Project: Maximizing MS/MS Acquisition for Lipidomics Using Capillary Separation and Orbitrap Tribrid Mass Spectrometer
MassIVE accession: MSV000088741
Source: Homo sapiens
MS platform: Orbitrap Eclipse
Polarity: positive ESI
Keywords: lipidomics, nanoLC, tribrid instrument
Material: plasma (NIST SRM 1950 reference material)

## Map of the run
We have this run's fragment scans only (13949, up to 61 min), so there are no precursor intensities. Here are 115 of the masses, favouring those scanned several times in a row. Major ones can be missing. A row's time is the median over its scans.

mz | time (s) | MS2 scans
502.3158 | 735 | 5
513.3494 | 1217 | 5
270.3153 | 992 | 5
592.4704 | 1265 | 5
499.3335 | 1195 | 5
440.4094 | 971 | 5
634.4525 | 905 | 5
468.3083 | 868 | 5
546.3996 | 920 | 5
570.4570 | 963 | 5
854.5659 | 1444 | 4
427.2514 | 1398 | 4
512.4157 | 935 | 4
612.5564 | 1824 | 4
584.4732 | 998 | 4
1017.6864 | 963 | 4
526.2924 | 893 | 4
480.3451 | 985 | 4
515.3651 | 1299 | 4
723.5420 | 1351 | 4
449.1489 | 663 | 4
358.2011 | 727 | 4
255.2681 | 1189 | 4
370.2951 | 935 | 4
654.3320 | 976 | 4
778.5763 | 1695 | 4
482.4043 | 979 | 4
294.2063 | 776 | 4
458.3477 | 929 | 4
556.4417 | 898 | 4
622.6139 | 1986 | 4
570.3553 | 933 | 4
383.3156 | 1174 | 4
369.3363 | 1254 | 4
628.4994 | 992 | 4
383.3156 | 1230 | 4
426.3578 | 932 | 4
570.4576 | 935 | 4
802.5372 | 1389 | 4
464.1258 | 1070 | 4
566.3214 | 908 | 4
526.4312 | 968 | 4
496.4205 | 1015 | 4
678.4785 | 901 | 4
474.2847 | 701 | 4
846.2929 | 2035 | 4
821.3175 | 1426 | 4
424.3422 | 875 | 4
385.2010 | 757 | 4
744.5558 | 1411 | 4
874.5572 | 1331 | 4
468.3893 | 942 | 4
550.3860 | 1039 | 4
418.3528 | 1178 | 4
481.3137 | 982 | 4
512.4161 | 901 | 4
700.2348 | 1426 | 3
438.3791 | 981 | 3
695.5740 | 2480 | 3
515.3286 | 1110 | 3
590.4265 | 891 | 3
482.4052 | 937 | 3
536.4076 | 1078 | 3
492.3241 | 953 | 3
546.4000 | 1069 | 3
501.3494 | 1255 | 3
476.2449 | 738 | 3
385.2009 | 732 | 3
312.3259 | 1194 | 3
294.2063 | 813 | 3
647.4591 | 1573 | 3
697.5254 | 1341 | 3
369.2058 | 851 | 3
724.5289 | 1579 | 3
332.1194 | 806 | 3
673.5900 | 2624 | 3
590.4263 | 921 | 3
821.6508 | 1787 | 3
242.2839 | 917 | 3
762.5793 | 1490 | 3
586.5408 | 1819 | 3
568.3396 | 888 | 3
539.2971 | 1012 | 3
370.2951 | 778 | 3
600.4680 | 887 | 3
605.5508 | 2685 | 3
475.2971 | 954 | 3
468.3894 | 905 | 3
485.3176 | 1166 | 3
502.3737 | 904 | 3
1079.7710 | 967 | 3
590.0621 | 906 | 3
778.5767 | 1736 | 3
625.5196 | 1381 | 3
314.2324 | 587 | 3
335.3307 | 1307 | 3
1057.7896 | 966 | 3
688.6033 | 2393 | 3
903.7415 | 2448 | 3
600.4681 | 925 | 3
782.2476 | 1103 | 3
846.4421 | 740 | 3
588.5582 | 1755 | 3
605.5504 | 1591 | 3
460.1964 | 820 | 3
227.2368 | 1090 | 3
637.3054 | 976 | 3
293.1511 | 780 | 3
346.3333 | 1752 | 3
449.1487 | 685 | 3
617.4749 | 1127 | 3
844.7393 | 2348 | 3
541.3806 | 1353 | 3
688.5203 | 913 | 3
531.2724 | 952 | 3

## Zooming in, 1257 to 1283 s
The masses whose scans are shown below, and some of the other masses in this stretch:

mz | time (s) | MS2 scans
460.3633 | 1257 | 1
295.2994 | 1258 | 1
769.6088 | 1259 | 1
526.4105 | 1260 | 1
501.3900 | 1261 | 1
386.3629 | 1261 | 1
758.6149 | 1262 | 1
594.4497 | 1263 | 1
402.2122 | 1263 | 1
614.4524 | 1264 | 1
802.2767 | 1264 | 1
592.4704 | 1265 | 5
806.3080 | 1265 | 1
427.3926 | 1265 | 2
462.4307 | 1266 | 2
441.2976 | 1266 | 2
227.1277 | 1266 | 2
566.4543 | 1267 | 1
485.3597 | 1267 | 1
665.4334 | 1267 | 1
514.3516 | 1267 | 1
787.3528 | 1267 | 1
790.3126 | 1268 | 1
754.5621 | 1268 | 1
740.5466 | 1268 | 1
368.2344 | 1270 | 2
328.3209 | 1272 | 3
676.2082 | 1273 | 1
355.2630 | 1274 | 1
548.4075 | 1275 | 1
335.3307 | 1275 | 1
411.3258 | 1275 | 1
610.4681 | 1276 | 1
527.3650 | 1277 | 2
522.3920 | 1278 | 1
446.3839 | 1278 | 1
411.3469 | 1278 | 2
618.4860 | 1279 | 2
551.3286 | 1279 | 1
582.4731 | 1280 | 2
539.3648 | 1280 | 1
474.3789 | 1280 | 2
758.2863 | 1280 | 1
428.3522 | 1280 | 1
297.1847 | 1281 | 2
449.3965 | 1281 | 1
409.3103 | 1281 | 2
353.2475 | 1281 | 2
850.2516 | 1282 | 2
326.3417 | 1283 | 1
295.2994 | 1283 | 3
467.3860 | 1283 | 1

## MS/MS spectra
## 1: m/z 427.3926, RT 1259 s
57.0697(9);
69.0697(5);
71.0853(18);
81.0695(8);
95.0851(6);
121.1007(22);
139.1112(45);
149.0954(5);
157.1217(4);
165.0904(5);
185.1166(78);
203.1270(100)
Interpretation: Fragments with one fitting formula: 149.0954 C10H13O+, 139.1112 C9H15O+, 121.1007 C9H13+, 95.0851 C7H11+, 81.0695 C6H9+, 71.0853 C5H11+, 69.0697 C5H9+, 57.0697 C4H9+.

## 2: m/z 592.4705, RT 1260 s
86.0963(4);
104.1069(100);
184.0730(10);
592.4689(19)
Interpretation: Lipid LPC O-24:1 (C32H66NO6P, [M+H]+); chains and positions are not fixed.
Assigned peaks:
- 86.0963 C5H12N+
- 104.1069 C5H14NO+
- 184.0730 C5H15NO4P+
- 592.4689 C32H67NO6P+ precursor

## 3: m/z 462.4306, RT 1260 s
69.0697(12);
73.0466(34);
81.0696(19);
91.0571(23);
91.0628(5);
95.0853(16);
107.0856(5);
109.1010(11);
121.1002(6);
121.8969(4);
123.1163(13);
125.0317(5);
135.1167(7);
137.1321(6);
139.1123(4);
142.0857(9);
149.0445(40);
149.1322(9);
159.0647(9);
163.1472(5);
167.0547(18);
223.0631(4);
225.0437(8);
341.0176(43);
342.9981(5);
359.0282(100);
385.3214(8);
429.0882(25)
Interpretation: Reads as siloxane background ion.

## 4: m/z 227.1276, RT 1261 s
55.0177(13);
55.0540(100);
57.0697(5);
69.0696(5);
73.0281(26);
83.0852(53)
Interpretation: The ion is C12H19O4+.
Assigned peaks:
- 55.0177 C3H3O+
- 55.0540 C4H7+
- 57.0697 C4H9+
- 69.0696 C5H9+
- 73.0281 C3H5O2+
- 83.0852 C6H11+

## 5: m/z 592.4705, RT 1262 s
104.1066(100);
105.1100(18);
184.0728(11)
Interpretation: Lipid LPC O-24:1 (C32H66NO6P, [M+H]+); chains and positions are not fixed.
Assigned peaks:
- 104.1066 C5H14NO+
- 184.0728 C5H15NO4P+

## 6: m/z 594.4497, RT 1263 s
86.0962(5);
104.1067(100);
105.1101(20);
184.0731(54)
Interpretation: lysophosphatidylcholine; LPC 23:0; C31H64NO7P; [M+H]+. The spectrum gives chain length, not branching or attachment site.
Assigned peaks:
- 86.0962 C5H12N+
- 104.1067 C5H14NO+
- 184.0731 C5H15NO4P+

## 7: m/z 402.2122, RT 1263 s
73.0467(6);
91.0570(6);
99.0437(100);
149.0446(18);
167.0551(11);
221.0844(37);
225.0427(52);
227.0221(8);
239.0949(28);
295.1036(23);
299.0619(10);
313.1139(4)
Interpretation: Reads as siloxane background ion.

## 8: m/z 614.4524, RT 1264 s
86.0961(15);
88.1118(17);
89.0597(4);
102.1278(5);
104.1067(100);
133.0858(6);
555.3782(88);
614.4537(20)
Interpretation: Appears at about the same time as scan 2, and together they fit one molecule, C32H66NO6P, as [M+H]+ there and [M+Na]+ here. Tentatively the lipid LPC O-24:1 (C32H66NO6P, [M+Na]+).
Assigned peaks:
- 86.0961 C5H12N+
- 88.1118 C5H14N+
- 102.1278 C6H16N+
- 104.1067 C5H14NO+
- 555.3782 C29H57NaO6P+ (C3H9N lost)
- 614.4537 C32H66NNaO6P+ precursor

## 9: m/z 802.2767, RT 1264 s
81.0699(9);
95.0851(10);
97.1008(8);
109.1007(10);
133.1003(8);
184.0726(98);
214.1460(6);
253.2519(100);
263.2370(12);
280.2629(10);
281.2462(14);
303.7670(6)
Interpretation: Fragments with one fitting formula: 133.1003 C10H13+, 109.1007 C8H13+, 97.1008 C7H13+, 95.0851 C7H11+, 81.0699 C6H9+.

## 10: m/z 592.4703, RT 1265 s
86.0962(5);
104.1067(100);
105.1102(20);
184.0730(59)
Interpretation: Lipid LPC O-24:1 (C32H66NO6P, [M+H]+); chains and positions are not fixed.
Assigned peaks:
- 86.0962 C5H12N+
- 104.1067 C5H14NO+
- 184.0730 C5H15NO4P+

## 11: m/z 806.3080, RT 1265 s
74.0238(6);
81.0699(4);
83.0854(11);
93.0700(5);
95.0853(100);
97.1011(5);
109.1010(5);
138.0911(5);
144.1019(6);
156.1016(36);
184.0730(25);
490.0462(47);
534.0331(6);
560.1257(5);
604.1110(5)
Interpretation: Fragments with one fitting formula: 156.1016 C8H14NO2+, 144.1019 C7H14NO2+, 138.0911 C8H12NO+, 97.1011 C7H13+, 95.0853 C7H11+, 83.0854 C6H11+, 74.0238 C2H4NO2+.

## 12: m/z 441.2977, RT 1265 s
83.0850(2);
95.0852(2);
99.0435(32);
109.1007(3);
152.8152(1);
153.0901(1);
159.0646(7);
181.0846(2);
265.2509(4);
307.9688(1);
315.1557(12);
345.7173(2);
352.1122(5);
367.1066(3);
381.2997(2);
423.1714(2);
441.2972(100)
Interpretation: Tentative composition C26H42NaO4+. This ion alone may not settle the call.
Assigned peaks:
- 83.0850 C6H11+
- 95.0852 C7H11+
- 99.0435 C5H7O2+
- 109.1007 C8H13+
- 153.0901 C9H13O2+
- 159.0646 C7H11O4+
- 181.0846 C10H13O3+
- 265.2509 C18H33O+
- 315.1557 C17H24NaO4+
- 381.2997 C23H41O4+ (C3HNa lost)
- 441.2972 C26H42NaO4+ precursor

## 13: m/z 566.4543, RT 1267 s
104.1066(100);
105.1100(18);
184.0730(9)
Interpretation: The ion is C30H65NO6P+. Class: Glycerophospholipids.
Assigned peaks:
- 104.1066 C5H14NO+
- 184.0730 C5H15NO4P+

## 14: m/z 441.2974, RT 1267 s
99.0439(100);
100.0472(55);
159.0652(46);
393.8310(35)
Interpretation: Likely Maxacalcitol, C=C1C(=CC=C2CCCC3(C)C2CCC3C(C)OCCC(C)(C)O)CC(O)CC1O (C26H42O4, [M+Na]+).
Possible structures for C26H42O4 [M+Na]+ (probability):
- Maxacalcitol, C=C1C(=CC=C2CCCC3(C)C2CCC3C(C)OCCC(C)(C)O)CC(O)CC1O 0.71
- something else 0.29
Assigned peaks:
- 99.0439 C5H7O2+
- 159.0652 C7H11O4+

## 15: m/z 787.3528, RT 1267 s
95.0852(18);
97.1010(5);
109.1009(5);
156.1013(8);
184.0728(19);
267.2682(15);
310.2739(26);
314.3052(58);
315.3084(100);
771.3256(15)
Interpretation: Fragments with one fitting formula: 156.1013 C8H14NO2+, 109.1009 C8H13+, 97.1010 C7H13+, 95.0852 C7H11+.

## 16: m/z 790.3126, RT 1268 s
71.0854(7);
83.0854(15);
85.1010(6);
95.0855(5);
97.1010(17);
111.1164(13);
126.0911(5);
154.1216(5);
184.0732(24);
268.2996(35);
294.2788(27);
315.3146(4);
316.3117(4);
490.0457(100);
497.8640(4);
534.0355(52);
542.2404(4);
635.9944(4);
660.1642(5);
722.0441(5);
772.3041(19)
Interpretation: Fragments with one fitting formula: 111.1164 C8H15+, 97.1010 C7H13+, 95.0855 C7H11+, 85.1010 C6H13+, 83.0854 C6H11+, 71.0854 C5H11+.

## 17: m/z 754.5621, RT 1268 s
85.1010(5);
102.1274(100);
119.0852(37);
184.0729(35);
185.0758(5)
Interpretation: Fragments with one fitting formula: 119.0852 C9H11+, 102.1274 C6H16N+.

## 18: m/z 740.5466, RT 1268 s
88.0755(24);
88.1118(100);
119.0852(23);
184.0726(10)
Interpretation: Formula candidates: C45H74NO7+, score 0.67. If right, neutral C45H73NO7, [M+H]+. Assuming C45H74NO7+: assigned ions: 119.0852 C9H11+, 88.1118 C5H14N+, 88.0755 C4H10NO+.

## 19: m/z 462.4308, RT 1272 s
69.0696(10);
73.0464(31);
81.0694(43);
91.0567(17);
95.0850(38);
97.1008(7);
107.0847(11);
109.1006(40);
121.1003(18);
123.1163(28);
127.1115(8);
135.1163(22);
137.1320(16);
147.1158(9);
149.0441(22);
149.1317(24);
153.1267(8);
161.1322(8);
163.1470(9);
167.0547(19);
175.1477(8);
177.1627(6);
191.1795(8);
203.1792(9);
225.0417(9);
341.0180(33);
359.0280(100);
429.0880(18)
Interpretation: Reads as siloxane background ion.

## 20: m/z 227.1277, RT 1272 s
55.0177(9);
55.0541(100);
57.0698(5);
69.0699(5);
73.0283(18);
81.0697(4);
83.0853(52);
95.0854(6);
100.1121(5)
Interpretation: The ion is C12H19O4+.
Assigned peaks:
- 55.0177 C3H3O+
- 55.0541 C4H7+
- 57.0698 C4H9+
- 69.0699 C5H9+
- 73.0283 C3H5O2+
- 81.0697 C6H9+
- 83.0853 C6H11+
- 95.0854 C7H11+

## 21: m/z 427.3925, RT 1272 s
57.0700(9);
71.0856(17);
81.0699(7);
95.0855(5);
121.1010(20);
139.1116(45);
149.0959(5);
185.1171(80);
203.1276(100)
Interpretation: Fragments with one fitting formula: 139.1116 C9H15O+, 121.1010 C9H13+, 81.0699 C6H9+, 71.0856 C5H11+, 57.0700 C4H9+.

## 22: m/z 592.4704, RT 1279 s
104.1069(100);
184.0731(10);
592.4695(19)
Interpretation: Lipid LPC O-24:1 (C32H66NO6P, [M+H]+); chains and positions are not fixed.
Assigned peaks:
- 104.1069 C5H14NO+
- 184.0731 C5H15NO4P+
- 592.4695 C32H67NO6P+ precursor

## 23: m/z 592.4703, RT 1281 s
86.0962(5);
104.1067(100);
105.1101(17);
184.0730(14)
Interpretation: Lipid LPC O-24:1 (C32H66NO6P, [M+H]+); chains and positions are not fixed.
Assigned peaks:
- 86.0962 C5H12N+
- 104.1067 C5H14NO+
- 184.0730 C5H15NO4P+

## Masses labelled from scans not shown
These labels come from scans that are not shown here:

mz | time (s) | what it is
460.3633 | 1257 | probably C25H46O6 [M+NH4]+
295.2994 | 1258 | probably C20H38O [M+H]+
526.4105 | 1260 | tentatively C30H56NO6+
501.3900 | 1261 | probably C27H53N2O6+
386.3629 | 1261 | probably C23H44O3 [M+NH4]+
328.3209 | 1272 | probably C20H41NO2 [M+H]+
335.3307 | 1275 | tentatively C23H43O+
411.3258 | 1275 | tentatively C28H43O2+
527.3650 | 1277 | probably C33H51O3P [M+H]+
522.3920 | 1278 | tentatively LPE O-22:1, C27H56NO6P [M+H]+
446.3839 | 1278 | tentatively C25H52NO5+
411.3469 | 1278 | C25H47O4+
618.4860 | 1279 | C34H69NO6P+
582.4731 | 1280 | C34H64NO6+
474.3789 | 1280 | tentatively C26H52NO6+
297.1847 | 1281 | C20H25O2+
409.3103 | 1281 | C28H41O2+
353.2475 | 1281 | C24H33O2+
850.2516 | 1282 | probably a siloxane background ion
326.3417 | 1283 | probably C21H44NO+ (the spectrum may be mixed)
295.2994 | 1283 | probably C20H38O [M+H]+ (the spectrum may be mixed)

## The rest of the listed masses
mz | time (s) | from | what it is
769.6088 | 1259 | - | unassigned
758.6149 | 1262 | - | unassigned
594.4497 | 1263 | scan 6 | LPC 23:0, C31H64NO7P [M+H]+
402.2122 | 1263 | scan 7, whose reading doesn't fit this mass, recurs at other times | unassigned (perhaps background, or a peak's tail)
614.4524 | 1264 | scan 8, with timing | probably [M+Na]+ of the molecule that gives 592.4704 (LPC O-24:1)
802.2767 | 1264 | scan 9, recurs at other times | unassigned (perhaps background, or a peak's tail)
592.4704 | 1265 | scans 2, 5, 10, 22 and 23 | LPC O-24:1, C32H66NO6P [M+H]+
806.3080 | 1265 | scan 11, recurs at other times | unassigned (perhaps background, or a peak's tail)
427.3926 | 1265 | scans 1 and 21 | unassigned
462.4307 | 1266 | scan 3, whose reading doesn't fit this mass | unassigned
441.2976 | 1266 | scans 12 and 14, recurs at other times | likely Maxacalcitol, C26H42O4 [M+Na]+ (perhaps background, or a peak's tail)
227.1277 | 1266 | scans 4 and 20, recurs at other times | C12H19O4+ (perhaps background, or a peak's tail)
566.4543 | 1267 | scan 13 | C30H65NO6P+
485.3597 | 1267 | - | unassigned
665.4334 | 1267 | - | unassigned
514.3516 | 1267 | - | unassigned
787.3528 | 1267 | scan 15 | unassigned
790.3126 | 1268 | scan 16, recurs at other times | unassigned (perhaps background, or a peak's tail)
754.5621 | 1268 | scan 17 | unassigned
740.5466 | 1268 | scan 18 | unassigned
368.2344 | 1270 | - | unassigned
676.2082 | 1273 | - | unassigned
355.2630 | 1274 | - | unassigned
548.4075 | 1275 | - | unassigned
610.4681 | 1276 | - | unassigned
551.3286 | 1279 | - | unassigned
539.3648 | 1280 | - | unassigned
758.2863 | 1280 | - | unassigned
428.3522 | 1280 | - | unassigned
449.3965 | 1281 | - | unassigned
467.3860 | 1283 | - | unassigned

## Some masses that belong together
- At 1265 s, 2 masses probably come from one molecule, LPC O-24:1 (C32H66NO6P): 592.4704 [M+H]+ and 614.4524 [M+Na]+.